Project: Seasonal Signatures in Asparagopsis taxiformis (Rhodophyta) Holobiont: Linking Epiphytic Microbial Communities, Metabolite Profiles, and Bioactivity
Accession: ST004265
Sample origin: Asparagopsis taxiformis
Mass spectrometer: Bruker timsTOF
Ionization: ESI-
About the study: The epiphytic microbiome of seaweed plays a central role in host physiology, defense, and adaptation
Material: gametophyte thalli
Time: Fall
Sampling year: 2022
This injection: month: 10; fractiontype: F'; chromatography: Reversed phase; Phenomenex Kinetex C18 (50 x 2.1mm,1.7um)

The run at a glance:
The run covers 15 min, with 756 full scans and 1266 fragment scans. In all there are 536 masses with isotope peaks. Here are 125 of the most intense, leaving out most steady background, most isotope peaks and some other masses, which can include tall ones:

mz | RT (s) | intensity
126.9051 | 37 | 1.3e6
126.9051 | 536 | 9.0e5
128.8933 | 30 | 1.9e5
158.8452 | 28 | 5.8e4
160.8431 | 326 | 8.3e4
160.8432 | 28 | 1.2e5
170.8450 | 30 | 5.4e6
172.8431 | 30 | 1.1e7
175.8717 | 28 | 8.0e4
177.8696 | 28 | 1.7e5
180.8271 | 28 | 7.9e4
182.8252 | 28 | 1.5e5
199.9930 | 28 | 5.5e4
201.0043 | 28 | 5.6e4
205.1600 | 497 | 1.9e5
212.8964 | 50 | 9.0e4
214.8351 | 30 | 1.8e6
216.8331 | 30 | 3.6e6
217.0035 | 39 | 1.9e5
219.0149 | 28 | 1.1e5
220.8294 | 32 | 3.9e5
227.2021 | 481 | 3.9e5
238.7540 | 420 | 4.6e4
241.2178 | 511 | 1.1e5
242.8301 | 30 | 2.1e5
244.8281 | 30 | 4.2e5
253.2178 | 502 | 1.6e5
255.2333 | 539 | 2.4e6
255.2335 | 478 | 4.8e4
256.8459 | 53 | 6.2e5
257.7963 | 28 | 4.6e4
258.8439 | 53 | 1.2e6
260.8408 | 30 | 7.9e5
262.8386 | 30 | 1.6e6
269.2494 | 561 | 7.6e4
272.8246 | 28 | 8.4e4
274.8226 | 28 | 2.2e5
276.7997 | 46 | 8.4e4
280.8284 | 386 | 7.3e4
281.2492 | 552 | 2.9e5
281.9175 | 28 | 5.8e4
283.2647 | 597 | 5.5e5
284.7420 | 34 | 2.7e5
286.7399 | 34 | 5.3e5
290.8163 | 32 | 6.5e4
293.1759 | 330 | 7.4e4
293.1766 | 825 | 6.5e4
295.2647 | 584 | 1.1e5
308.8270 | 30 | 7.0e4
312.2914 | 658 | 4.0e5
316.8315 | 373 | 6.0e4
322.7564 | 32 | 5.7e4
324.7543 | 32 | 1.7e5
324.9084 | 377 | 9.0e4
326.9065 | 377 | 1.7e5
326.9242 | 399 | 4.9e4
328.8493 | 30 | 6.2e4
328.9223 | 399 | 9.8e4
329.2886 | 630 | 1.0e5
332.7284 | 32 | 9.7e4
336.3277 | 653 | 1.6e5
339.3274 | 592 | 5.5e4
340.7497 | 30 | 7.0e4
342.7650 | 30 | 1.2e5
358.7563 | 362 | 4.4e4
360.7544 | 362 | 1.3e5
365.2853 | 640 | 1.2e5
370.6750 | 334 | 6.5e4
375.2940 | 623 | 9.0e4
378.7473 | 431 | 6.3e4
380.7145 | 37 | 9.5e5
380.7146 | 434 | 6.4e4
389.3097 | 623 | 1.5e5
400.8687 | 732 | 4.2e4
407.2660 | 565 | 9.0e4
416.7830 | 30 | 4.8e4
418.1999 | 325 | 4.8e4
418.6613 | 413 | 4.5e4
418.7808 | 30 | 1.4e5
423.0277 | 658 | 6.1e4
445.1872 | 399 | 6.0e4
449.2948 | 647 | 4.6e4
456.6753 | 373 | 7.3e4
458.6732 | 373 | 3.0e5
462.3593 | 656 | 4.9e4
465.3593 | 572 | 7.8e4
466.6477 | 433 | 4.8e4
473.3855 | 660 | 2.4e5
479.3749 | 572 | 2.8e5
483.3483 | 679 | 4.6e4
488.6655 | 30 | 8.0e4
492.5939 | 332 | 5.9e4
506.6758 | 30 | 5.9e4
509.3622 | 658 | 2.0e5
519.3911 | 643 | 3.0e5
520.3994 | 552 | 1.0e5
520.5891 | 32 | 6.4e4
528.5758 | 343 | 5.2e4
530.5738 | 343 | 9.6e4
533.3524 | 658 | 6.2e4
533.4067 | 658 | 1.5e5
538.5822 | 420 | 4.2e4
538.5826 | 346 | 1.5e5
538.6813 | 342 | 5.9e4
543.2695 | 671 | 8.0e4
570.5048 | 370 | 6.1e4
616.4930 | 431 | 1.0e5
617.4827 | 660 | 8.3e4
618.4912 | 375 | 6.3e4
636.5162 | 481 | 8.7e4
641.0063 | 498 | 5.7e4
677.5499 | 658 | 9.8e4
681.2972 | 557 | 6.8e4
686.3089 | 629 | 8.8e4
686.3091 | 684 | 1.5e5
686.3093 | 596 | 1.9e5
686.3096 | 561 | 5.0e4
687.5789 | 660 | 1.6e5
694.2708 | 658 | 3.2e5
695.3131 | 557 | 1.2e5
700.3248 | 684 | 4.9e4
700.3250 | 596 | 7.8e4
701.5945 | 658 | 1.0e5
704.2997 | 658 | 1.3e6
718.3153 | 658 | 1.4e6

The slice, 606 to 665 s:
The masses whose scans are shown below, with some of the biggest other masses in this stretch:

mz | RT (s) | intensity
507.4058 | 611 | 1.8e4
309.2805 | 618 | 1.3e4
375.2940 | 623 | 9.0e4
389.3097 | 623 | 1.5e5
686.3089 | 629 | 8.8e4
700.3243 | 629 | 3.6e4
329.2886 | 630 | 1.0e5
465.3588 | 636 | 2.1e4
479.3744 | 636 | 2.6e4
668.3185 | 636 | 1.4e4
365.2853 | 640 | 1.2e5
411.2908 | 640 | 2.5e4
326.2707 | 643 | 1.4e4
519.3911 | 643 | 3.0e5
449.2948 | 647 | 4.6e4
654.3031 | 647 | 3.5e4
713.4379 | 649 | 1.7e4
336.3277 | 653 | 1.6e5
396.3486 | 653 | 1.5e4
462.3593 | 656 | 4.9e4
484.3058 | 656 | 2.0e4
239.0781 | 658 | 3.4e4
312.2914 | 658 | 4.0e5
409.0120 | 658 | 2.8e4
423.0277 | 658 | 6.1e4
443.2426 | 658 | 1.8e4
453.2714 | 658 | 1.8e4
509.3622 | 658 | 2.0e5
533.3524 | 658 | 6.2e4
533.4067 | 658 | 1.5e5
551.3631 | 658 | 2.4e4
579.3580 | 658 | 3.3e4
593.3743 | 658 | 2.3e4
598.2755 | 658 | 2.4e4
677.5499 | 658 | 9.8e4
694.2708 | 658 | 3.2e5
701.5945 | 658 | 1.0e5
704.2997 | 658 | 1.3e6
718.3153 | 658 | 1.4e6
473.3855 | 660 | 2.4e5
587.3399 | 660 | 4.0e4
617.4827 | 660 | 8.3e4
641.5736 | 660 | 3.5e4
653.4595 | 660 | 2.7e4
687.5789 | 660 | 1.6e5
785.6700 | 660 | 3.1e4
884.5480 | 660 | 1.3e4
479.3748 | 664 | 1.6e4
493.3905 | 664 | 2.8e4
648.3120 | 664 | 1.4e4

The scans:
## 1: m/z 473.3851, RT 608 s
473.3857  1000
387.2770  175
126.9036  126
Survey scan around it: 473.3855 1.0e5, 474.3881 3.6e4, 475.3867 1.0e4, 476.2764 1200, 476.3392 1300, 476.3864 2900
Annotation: Ion formula C27H53O6-; adduct and structure open. Another ion of the same compound would help confirm this. Estimated probability 0.92.
Peak assignments:
  473.3857: precursor
  387.2770: C21H39O6- (C6H14 lost)

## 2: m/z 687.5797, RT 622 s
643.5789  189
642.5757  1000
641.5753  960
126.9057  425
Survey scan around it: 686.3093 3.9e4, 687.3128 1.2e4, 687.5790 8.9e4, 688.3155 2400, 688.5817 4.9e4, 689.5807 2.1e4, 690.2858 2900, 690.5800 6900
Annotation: Likely inorganic or metal-containing ion. Estimated probability 0.80.

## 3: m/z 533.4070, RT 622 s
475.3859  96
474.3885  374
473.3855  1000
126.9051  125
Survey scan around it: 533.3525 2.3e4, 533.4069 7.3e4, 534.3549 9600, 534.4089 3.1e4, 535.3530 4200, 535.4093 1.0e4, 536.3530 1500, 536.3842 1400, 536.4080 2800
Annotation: Best ion formula, uncertain: C29H57O8-. Another ion of the same compound would help confirm this. Estimated probability 0.52.
Peak assignments:
  473.3855: C27H53O6- (C2H4O2 lost)

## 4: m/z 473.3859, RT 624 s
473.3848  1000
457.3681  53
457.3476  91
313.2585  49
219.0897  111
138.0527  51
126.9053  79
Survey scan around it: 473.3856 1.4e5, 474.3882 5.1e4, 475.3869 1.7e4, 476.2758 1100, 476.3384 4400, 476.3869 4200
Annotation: Comes out with scan 3, and the two masses fit one molecule, C27H54O6, as [M+CH3COO]- there and [M-H]- here. That would make the ion C27H53O6-.

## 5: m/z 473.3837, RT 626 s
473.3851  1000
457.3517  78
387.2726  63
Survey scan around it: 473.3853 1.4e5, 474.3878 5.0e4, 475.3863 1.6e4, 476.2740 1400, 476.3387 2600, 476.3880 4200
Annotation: Elutes with scan 3, and together they fit one molecule, C27H54O6, as [M+CH3COO]- there and [M-H]- here. The ion is then C27H53O6-.

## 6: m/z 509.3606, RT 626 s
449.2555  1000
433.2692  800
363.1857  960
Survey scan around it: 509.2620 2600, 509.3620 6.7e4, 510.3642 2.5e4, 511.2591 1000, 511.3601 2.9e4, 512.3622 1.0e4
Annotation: Appears at about the same time as scan 3, and the two masses fit one molecule, C27H54O6, as [M+CH3COO]- there and [M+Cl]- here. So this ion is probably C27H54ClO6-.

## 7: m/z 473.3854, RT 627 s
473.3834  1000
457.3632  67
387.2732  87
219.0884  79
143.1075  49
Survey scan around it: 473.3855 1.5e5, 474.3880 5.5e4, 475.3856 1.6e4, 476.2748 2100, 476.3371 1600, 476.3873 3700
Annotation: Appears at about the same time as scan 3, and the two masses fit one molecule, C27H54O6, as [M+CH3COO]- there and [M-H]- here. So this ion is probably C27H53O6-.

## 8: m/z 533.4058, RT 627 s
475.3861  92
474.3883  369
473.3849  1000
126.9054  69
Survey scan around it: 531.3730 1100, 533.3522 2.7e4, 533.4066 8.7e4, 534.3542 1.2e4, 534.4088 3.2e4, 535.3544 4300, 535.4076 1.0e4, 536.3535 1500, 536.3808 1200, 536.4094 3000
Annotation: Best ion formula, uncertain: C29H57O8-. Another ion of the same compound would help confirm this. Estimated probability 0.72.
Peak assignments:
  473.3849: C27H53O6- (C2H4O2 lost)

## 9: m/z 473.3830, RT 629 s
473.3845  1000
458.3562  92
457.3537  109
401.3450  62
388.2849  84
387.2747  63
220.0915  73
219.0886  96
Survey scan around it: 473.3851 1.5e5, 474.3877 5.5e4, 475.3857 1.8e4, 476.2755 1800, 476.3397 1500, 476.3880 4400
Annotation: Elutes with scan 3, and together they fit one molecule, C27H54O6, as [M+CH3COO]- there and [M-H]- here. The ion is then C27H53O6-.

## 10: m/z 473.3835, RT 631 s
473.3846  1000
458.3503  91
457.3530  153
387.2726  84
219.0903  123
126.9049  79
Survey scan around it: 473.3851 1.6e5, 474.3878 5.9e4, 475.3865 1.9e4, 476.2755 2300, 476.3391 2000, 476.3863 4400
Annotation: Appears at about the same time as scan 3, and the two masses fit one molecule, C27H54O6, as [M+CH3COO]- there and [M-H]- here. So this ion is probably C27H53O6-.

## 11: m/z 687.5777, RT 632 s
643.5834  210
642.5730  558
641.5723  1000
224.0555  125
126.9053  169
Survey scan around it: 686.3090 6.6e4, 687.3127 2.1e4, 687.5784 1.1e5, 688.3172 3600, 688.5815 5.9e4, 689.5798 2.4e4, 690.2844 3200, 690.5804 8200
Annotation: Likely inorganic or metal-containing ion. Estimated probability 0.80.

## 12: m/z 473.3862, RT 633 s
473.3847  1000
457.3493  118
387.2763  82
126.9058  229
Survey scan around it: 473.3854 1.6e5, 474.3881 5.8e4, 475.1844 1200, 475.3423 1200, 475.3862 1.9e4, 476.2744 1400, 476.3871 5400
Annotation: Comes out with scan 3, and together they fit one molecule, C27H54O6, as [M+CH3COO]- there and [M-H]- here. The ion is then C27H53O6-.

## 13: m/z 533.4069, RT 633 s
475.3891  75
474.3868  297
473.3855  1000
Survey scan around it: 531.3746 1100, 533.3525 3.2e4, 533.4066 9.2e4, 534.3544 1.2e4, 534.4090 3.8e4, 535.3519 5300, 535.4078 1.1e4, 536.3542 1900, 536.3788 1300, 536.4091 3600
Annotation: Best ion formula, uncertain: C29H57O8-. Another ion of the same compound would help confirm this. Estimated probability 0.63.
Peak assignments:
  473.3855: C27H53O6- (C2H4O2 lost)

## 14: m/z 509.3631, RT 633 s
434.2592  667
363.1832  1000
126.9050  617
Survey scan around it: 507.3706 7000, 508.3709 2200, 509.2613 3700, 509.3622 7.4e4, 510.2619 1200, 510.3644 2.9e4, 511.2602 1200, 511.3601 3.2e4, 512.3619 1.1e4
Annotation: Elutes with scan 3, and the two masses fit one molecule, C27H54O6, as [M+CH3COO]- there and [M+Cl]- here. Going by this scan only: Best ion formula, uncertain: C33H49O4-. A better scan would help confirm this. Much of the strong signal is not assigned to this ion.

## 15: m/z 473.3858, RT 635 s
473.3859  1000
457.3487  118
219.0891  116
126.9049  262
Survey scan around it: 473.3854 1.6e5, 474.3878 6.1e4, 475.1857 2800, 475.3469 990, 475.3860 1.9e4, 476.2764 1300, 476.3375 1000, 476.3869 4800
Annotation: This mass peaks at the same time as that of scan 3, and the two masses fit one molecule, C27H54O6, as [M+CH3COO]- there and [M-H]- here. The ion is then C27H53O6-.

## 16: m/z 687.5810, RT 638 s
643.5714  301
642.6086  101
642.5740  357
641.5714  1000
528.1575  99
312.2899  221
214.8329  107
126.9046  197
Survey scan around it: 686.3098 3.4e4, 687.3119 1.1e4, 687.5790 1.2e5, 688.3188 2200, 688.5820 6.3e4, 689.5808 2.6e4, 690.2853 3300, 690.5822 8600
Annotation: Likely inorganic or metal-containing ion. Estimated probability 0.80.

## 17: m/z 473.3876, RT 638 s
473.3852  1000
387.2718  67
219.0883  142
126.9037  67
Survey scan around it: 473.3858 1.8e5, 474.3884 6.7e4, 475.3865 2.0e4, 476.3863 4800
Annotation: This mass peaks at the same time as that of scan 3, and together they fit one molecule, C27H54O6, as [M+CH3COO]- there and [M-H]- here. That would make the ion C27H53O6-.
Peak assignments:
  473.3852: precursor
  219.0883: C9H15O6-

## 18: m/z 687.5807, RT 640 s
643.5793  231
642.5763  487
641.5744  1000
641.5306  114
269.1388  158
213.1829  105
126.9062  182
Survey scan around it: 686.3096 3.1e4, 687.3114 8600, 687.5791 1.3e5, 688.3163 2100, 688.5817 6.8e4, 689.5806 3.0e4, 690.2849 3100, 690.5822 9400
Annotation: Likely inorganic or metal-containing ion. Estimated probability 0.80.

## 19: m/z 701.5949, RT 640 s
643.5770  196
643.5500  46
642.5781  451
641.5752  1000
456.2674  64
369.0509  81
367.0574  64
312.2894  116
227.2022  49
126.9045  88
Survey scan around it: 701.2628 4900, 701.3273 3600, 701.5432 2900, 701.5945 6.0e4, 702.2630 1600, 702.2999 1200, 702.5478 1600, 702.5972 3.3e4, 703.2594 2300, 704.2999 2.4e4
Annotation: Best ion formula, uncertain: C41H81O8-. Another ion of the same compound would help confirm this. Estimated probability 0.53.
Peak assignments:
  643.5500: C38H75O7- (C3H6O lost)
  641.5752: C39H77O6- (C2H4O2 lost)
  227.2022: C14H27O2-

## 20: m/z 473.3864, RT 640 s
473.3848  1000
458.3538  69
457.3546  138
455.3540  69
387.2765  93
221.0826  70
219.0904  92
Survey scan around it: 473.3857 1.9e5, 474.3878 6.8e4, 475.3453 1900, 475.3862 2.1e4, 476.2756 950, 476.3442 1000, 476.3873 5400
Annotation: This mass peaks at the same time as that of scan 3, and the two masses fit one molecule, C27H54O6, as [M+CH3COO]- there and [M-H]- here. So this ion is probably C27H53O6-.

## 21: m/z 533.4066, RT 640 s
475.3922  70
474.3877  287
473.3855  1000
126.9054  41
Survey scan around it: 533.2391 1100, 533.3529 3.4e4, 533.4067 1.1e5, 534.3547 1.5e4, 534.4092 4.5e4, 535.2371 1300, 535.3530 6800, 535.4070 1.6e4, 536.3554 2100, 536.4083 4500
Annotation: Best ion formula, uncertain: C29H57O8-. Another ion of the same compound would help confirm this. Estimated probability 0.68.
Peak assignments:
  473.3855: C27H53O6- (C2H4O2 lost)

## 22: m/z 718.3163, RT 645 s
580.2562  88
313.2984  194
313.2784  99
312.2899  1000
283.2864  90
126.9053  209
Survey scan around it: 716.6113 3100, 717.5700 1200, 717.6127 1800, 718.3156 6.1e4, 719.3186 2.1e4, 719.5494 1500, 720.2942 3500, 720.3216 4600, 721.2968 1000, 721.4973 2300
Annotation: Best formula C37H43F2N7O6 as [M-H]-; not identified further.

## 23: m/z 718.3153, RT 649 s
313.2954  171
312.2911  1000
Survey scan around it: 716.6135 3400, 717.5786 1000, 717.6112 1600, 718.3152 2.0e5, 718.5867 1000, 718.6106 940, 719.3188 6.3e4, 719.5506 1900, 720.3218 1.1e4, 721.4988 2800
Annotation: C37H42F2N7O6- fits the precursor's mass; [M-H]- of C37H43F2N7O6. Structure not assigned.

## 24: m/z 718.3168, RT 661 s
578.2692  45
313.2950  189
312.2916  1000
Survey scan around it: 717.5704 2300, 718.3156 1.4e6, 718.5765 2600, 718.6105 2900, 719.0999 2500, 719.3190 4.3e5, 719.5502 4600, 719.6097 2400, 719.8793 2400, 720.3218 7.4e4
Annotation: Formula only (level 4): C37H43F2N7O6, [M-H]-.

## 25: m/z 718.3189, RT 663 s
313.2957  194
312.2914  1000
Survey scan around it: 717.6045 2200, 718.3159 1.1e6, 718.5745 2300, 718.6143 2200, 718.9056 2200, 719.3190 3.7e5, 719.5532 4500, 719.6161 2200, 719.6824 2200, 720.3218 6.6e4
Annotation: C37H42F2N7O6- fits the precursor's mass; [M-H]- of C37H43F2N7O6. Structure not assigned.

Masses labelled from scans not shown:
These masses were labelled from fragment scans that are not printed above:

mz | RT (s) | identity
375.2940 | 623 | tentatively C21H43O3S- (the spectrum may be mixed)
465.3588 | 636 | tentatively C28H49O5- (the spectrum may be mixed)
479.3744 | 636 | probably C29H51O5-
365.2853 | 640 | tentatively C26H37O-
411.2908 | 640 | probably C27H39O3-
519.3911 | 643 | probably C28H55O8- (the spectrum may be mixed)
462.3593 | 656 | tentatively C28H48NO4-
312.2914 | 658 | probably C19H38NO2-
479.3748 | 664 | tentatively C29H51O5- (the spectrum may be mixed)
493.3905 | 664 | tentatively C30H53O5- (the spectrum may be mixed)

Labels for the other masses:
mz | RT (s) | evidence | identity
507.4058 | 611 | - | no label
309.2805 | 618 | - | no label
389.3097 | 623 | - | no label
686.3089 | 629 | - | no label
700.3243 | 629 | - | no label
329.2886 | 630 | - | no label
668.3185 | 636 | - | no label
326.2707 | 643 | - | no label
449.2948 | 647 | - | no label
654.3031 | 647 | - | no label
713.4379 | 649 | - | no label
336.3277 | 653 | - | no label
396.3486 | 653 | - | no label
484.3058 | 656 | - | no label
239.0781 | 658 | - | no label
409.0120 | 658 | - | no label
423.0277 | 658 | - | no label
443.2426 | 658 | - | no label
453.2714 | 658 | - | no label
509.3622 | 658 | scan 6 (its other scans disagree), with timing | probably [M+Cl]- of the molecule that gives 533.4067 (tentatively C27H54O6)
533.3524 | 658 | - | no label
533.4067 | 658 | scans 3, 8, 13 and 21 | tentatively C29H57O8-, which with 473.3855 and 509.3622 fits [M+CH3COO]- of C27H54O6
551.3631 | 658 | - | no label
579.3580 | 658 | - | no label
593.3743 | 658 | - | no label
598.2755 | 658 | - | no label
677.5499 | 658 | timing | probably [M+Cl]- of the molecule that gives 701.5945 (tentatively C39H78O6)
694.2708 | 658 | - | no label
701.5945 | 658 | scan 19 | tentatively C41H81O8-, which with 641.5736, 687.5789 and 677.5499 fits [M+CH3COO]- of C39H78O6
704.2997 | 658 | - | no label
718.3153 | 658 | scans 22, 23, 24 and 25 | probably C37H43F2N7O6 [M-H]-
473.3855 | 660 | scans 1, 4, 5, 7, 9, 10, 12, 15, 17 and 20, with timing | probably [M-H]- of the molecule that gives 533.4067 (tentatively C27H54O6)
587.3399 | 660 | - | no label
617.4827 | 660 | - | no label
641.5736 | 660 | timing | probably [M-H]- of the molecule that gives 701.5945 (tentatively C39H78O6)
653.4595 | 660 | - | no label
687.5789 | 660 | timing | probably [M+HCOO]- of the molecule that gives 701.5945 (tentatively C39H78O6)
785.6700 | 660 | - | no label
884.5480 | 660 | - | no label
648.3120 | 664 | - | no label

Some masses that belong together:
- At 658 s, 3 masses probably come from one molecule, C27H54O6: 533.4067 [M+CH3COO]-, 473.3855 [M-H]- and 509.3622 [M+Cl]-.
- At 658 s, 4 masses probably come from one molecule, C39H78O6: 701.5945 [M+CH3COO]-, 641.5736 [M-H]-, 687.5789 [M+HCOO]- and 677.5499 [M+Cl]-.